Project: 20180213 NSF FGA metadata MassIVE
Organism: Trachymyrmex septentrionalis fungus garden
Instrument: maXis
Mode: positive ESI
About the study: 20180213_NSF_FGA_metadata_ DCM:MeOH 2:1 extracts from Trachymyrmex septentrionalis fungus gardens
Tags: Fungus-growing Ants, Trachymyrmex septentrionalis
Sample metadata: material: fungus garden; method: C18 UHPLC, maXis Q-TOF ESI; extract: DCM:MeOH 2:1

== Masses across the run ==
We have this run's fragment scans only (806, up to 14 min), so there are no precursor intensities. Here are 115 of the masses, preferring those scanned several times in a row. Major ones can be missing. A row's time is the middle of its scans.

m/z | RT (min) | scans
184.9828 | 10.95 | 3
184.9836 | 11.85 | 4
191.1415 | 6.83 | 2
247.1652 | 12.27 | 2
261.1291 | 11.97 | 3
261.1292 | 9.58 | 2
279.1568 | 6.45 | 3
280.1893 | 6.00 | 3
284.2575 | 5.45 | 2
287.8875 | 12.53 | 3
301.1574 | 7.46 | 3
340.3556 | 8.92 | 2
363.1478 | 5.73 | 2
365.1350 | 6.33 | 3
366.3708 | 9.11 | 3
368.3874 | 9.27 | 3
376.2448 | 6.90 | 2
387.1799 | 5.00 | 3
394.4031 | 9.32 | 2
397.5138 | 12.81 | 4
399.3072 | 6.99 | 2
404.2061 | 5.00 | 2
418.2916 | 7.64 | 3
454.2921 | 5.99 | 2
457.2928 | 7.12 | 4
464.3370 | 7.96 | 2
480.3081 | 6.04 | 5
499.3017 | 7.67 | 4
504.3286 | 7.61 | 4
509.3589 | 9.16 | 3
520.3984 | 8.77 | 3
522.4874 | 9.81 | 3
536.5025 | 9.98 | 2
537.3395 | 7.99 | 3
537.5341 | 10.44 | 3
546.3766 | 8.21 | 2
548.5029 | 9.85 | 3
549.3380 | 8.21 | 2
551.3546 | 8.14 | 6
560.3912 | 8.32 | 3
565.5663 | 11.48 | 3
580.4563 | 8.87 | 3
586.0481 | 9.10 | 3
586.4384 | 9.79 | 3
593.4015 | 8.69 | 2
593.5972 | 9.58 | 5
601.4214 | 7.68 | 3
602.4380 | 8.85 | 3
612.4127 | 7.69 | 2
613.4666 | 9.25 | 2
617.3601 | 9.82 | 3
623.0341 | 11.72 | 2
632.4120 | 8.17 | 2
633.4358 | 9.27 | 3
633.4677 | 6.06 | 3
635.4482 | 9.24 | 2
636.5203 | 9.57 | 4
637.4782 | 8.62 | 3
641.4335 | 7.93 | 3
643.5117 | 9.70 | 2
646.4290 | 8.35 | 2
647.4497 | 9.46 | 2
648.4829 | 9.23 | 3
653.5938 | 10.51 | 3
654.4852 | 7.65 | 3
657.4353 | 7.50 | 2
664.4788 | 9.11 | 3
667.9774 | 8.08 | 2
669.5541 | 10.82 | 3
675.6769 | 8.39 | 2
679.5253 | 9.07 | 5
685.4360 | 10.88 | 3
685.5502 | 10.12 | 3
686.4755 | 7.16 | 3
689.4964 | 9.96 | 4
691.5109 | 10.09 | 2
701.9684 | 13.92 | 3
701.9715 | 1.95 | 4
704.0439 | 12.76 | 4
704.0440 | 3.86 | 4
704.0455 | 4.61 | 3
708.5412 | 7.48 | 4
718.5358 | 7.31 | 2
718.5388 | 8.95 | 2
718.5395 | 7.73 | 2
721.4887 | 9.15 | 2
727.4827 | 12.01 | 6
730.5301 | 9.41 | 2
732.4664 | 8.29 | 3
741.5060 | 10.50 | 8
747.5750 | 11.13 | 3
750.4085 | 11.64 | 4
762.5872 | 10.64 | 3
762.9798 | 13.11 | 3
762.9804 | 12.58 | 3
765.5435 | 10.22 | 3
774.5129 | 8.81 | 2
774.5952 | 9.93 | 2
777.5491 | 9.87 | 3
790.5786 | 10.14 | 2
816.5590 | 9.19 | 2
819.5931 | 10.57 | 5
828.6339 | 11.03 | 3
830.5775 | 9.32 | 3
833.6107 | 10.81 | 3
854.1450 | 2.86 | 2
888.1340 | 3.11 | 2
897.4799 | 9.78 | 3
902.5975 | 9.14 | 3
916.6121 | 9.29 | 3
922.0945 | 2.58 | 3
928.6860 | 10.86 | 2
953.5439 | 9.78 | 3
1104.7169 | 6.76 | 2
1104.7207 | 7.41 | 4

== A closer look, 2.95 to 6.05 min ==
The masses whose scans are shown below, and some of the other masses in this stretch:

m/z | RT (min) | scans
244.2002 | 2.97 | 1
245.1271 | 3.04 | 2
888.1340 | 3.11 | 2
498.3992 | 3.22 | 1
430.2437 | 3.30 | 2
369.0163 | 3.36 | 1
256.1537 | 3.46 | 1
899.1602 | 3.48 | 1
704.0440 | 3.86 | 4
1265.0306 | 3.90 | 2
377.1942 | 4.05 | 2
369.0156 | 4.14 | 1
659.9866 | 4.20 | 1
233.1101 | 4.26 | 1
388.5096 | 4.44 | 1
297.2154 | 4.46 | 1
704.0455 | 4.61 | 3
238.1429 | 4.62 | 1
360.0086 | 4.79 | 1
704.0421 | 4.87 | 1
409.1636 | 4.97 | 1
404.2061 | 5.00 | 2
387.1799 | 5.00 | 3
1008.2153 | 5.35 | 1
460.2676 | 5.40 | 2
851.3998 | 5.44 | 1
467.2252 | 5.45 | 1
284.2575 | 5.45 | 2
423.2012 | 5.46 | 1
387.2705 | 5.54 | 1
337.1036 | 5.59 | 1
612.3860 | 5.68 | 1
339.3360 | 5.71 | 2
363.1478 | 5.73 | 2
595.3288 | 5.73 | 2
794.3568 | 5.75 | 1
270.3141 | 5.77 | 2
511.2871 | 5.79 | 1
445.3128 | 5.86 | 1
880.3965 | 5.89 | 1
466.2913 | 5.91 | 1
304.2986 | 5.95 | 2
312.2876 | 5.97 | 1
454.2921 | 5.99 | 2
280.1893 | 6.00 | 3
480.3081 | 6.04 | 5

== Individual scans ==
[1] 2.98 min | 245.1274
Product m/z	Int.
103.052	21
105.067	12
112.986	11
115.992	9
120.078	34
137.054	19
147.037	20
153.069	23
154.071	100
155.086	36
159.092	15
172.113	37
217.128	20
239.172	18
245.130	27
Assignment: Ion C14H17N2O2+, likely [M+H]+ of C14H16N2O2; structure open. Much of the strong signal is not assigned to this ion.

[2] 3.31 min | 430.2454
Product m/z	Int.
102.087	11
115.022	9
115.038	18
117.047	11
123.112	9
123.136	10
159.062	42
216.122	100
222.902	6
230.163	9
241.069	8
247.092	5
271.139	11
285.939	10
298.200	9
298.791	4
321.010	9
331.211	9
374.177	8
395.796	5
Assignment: Likely COC(=O)CCC(=O)OCCN1C(C)(C)CC(OC(=O)CCC(=O)OC)CC1(C)C (C21H35NO8, [M+H]+). This scan alone may not settle the call.
Assigned peaks:
  374.177 C17H28NO8+ (C4H8 lost)
  331.211 C17H31O6+ (C4H5NO2 lost)
  298.200 C16H28NO4+
  271.139 C10H23O8+
  241.069 C11H13O6+
  216.122 C10H18NO4+
  115.038 C5H7O3+ (*C(=O)CCC(=O)OC)
Chance of each structure for C21H35NO8 [M+H]+:
  COC(=O)CCC(=O)OCCN1C(C)(C)CC(OC(=O)CCC(=O)OC)CC1(C)C 72%
  not listed 28%

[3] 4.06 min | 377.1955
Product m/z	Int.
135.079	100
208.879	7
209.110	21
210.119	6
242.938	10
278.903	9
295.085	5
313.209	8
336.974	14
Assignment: Tentative composition C21H29O6+. This scan alone may not settle the call. Much of the strong signal is not assigned to this ion.

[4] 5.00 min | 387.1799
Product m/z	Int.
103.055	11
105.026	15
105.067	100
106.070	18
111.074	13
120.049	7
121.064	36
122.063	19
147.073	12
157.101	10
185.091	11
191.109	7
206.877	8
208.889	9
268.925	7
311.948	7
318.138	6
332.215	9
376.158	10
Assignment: Tentative composition C22H27O6+. Much of the strong signal is not assigned to this ion.

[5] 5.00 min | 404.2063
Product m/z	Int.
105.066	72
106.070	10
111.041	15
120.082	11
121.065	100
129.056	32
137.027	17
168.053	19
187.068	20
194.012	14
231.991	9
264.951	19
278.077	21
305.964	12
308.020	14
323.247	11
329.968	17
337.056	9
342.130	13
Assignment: Tentative composition C22H30NO6+. This scan alone may not settle the call. Much of the strong signal is not assigned to this ion.

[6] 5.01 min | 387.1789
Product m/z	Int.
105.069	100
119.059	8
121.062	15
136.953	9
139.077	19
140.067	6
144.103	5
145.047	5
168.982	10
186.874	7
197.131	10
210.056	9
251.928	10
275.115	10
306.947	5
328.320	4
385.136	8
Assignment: Likely Cc1ccc(C2OC3COC(c4ccc(C)cc4)OC3C(C(O)CO)O2)cc1 (C22H26O6, [M+H]+).
Assigned peaks:
  197.131 C15H17+
  105.069 C8H9+
Chance of each structure for C22H26O6 [M+H]+:
  Cc1ccc(C2OC3COC(c4ccc(C)cc4)OC3C(C(O)CO)O2)cc1 70%
  not listed 30%

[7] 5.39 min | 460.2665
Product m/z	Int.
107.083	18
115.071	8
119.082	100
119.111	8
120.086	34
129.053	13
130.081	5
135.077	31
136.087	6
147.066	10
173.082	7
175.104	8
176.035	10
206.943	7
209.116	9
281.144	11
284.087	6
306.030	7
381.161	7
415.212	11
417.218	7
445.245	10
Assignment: The ion is C26H38NO6+. This scan alone may not settle the call. Much of the strong signal is not assigned to this ion.

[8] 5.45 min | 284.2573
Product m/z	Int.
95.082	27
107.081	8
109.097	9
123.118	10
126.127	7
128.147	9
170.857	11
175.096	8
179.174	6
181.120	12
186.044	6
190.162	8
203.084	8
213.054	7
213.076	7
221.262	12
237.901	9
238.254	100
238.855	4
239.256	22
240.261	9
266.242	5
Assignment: The ion is C17H34NO2+.
Assigned peaks:
  238.254 C16H32N+ (CH2O2 lost)
  126.127 C8H16N+
  123.118 C9H15+

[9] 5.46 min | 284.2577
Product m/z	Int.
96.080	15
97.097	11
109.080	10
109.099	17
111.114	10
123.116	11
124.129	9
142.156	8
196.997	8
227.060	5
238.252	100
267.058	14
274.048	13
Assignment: Ion C17H34NO2+, likely [M+H]+ of C17H33NO2; structure open. Likely class: Carboxylic acids and derivatives.
Assigned peaks:
  238.252 C16H32N+ (CH2O2 lost)
  123.116 C9H15+
  96.080 C6H10N+

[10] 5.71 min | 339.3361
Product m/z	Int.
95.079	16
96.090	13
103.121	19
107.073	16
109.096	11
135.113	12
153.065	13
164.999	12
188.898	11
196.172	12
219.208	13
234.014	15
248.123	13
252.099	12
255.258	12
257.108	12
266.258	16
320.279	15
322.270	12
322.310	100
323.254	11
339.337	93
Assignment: Tentatively the lipid FA 18:1 amide of 1,3-diaminopropane (C21H42N2O, [M+H]+). Much of the strong signal is not assigned to this ion.

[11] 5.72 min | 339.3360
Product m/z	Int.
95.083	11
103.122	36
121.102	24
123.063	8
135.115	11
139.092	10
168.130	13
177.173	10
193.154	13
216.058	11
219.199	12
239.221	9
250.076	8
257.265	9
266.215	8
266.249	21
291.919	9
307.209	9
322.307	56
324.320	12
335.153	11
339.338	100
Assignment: Ion C21H43N2O+, likely [M+H]+ of C21H42N2O; structure open.

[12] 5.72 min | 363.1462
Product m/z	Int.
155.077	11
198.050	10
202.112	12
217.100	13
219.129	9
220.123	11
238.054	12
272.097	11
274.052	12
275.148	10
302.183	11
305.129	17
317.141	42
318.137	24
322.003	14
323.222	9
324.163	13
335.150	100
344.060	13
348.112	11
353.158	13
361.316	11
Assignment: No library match. Formula: undetermined. Neutral losses: CO to 335.150, CH2O2 to 317.141.

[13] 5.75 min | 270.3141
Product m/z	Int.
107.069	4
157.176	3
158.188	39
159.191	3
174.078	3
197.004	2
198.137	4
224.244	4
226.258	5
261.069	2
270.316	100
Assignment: The ion is C18H40N+. This scan alone may not settle the call.

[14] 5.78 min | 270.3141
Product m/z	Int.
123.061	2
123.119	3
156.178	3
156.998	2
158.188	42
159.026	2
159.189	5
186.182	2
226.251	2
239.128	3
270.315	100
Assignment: The ion is C18H40N+. This scan alone may not settle the call.

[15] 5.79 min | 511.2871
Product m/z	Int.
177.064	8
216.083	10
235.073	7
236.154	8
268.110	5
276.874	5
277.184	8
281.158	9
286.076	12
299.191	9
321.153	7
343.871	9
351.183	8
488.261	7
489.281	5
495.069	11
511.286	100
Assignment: Tentative composition C25H44NaO9+. Another ion of the same compound would help confirm this.

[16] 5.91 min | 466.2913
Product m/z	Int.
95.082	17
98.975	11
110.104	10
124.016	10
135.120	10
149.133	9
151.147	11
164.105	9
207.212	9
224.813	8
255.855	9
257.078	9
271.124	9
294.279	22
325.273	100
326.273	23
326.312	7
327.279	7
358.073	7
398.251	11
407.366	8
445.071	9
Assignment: lysophosphatidylethanolamine; LPE 17:1; C22H44NO7P; [M+H]+.
Assigned peaks:
  325.273 C20H37O3+
  294.279 C19H36NO+
  257.078 C8H18O7P+
  207.212 C15H27+
  151.147 C11H19+
  149.133 C11H17+
  124.016 C2H7NO3P+

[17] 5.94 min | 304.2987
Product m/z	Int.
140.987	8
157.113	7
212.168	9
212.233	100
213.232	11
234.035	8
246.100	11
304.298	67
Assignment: Tentative composition C21H38N+. Much of the strong signal is not assigned to this ion.

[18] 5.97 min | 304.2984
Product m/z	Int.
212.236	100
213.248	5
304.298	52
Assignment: The ion is C21H38N+. Likely class: Benzene and substituted derivatives.
Assigned peaks:
  304.298 precursor
  212.236 C14H30N+ (C7H8 lost)

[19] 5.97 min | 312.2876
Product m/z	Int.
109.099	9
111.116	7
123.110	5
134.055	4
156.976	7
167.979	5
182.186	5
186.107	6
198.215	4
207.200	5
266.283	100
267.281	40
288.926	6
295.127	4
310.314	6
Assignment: Ion C19H38NO2+, likely [M+H]+ of C19H37NO2; structure open. This scan alone may not settle the call.
Assigned peaks:
  266.283 C18H36N+ (CH2O2 lost)
  111.116 C8H15+

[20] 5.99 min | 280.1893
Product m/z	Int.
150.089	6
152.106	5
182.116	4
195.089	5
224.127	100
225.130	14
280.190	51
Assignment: Ion C16H26NO3+, likely [M+H]+ of C16H25NO3; structure open. This scan alone may not settle the call.
Assigned peaks:
  280.190 precursor
  224.127 C12H18NO3+ (C4H8 lost)
  182.116 C10H16NO2+ (C6H10O lost)
  152.106 C9H14NO+
Chance of each structure for C16H25NO3 [M+H]+:
  Axomadol, COc1cccc(C2(O)CC(O)CCC2CN(C)C)c1 13%
  not listed 87%

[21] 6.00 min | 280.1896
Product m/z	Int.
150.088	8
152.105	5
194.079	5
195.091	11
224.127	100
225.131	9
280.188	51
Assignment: Ion C16H26NO3+, likely [M+H]+ of C16H25NO3; structure open. This scan alone may not settle the call.
Assigned peaks:
  280.188 precursor
  224.127 C12H18NO3+ (C4H8 lost)
Chance of each structure for C16H25NO3 [M+H]+:
  Axomadol, COc1cccc(C2(O)CC(O)CCC2CN(C)C)c1 13%
  not listed 87%

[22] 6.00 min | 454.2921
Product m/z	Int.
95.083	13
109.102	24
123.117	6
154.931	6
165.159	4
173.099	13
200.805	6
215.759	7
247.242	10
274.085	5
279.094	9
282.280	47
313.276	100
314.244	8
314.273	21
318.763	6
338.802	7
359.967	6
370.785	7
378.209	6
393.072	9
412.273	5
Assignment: Fragments are those of a lysophosphatidylethanolamine. Mass fits LPE 16:0, C21H44NO7P, as [M+H]+.
Assigned peaks:
  313.276 C19H37O3+
  282.280 C18H36NO+
  247.242 C18H31+
  123.117 C9H15+

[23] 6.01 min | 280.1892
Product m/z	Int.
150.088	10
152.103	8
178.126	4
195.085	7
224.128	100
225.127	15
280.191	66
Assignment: Ion C16H26NO3+, likely [M+H]+ of C16H25NO3; structure open. This scan alone may not settle the call.
Assigned peaks:
  280.191 precursor
  224.128 C12H18NO3+ (C4H8 lost)
Chance of each structure for C16H25NO3 [M+H]+:
  Axomadol, COc1cccc(C2(O)CC(O)CCC2CN(C)C)c1 13%
  not listed 87%

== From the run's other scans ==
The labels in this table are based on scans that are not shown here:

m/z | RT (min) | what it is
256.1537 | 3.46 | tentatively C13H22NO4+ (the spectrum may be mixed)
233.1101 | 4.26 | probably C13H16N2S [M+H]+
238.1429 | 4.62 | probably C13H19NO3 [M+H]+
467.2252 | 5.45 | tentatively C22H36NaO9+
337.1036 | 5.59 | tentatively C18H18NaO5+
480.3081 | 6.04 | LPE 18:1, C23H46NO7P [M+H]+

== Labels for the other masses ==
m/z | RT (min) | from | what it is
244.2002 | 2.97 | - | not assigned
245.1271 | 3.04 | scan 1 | probably C14H16N2O2 [M+H]+ (the spectrum may be mixed)
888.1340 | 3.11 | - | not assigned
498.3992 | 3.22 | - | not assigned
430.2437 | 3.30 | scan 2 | likely COC(=O)CCC(=O)OCCN1C(C)(C)CC(OC(=O)CCC(=O)OC)CC1(C)C, C21H35NO8 [M+H]+, usually a lab contaminant
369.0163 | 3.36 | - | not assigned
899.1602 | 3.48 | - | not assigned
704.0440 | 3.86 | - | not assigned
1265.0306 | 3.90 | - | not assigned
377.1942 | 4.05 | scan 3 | tentatively C21H29O6+ (the spectrum may be mixed)
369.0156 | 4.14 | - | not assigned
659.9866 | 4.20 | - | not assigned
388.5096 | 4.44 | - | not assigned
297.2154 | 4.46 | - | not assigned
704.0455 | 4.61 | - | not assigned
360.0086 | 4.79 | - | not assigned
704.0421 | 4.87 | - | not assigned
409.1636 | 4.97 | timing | probably [M+Na]+ of the molecule that gives 387.1799 (C22H26O6)
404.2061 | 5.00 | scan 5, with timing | probably [M+NH4]+ of the molecule that gives 387.1799 (C22H26O6)
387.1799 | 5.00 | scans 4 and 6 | likely Cc1ccc(C2OC3COC(c4ccc(C)cc4)OC3C(C(O)CO)O2)cc1, C22H26O6 [M+H]+
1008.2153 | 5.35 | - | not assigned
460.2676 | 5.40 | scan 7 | probably C26H38NO6+ (the spectrum may be mixed)
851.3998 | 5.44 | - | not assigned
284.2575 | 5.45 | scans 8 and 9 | probably C17H33NO2 [M+H]+
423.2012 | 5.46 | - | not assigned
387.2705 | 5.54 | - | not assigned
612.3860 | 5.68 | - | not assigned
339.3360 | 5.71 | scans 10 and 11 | tentatively FA 18:1 amide of 1,3-diaminopropane, C21H42N2O [M+H]+ (the spectrum may be mixed)
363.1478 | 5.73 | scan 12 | not assigned
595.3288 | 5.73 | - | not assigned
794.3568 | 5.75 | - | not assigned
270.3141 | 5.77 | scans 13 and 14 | probably C18H40N+
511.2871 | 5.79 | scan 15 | tentatively C25H44NaO9+
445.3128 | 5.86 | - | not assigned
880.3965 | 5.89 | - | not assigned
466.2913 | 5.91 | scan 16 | LPE 17:1, C22H44NO7P [M+H]+
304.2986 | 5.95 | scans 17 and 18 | tentatively C21H38N+ (the spectrum may be mixed)
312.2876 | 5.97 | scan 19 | probably C19H37NO2 [M+H]+
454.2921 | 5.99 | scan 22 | LPE 16:0, C21H44NO7P [M+H]+
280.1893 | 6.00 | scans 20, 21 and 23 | probably C16H25NO3 [M+H]+

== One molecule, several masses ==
- At 5.00 min, 3 masses probably come from one molecule, likely Cc1ccc(C2OC3COC(c4ccc(C)cc4)OC3C(C(O)CO)O2)cc1 (C22H26O6): 387.1799 [M+H]+, 409.1636 [M+Na]+ and 404.2061 [M+NH4]+.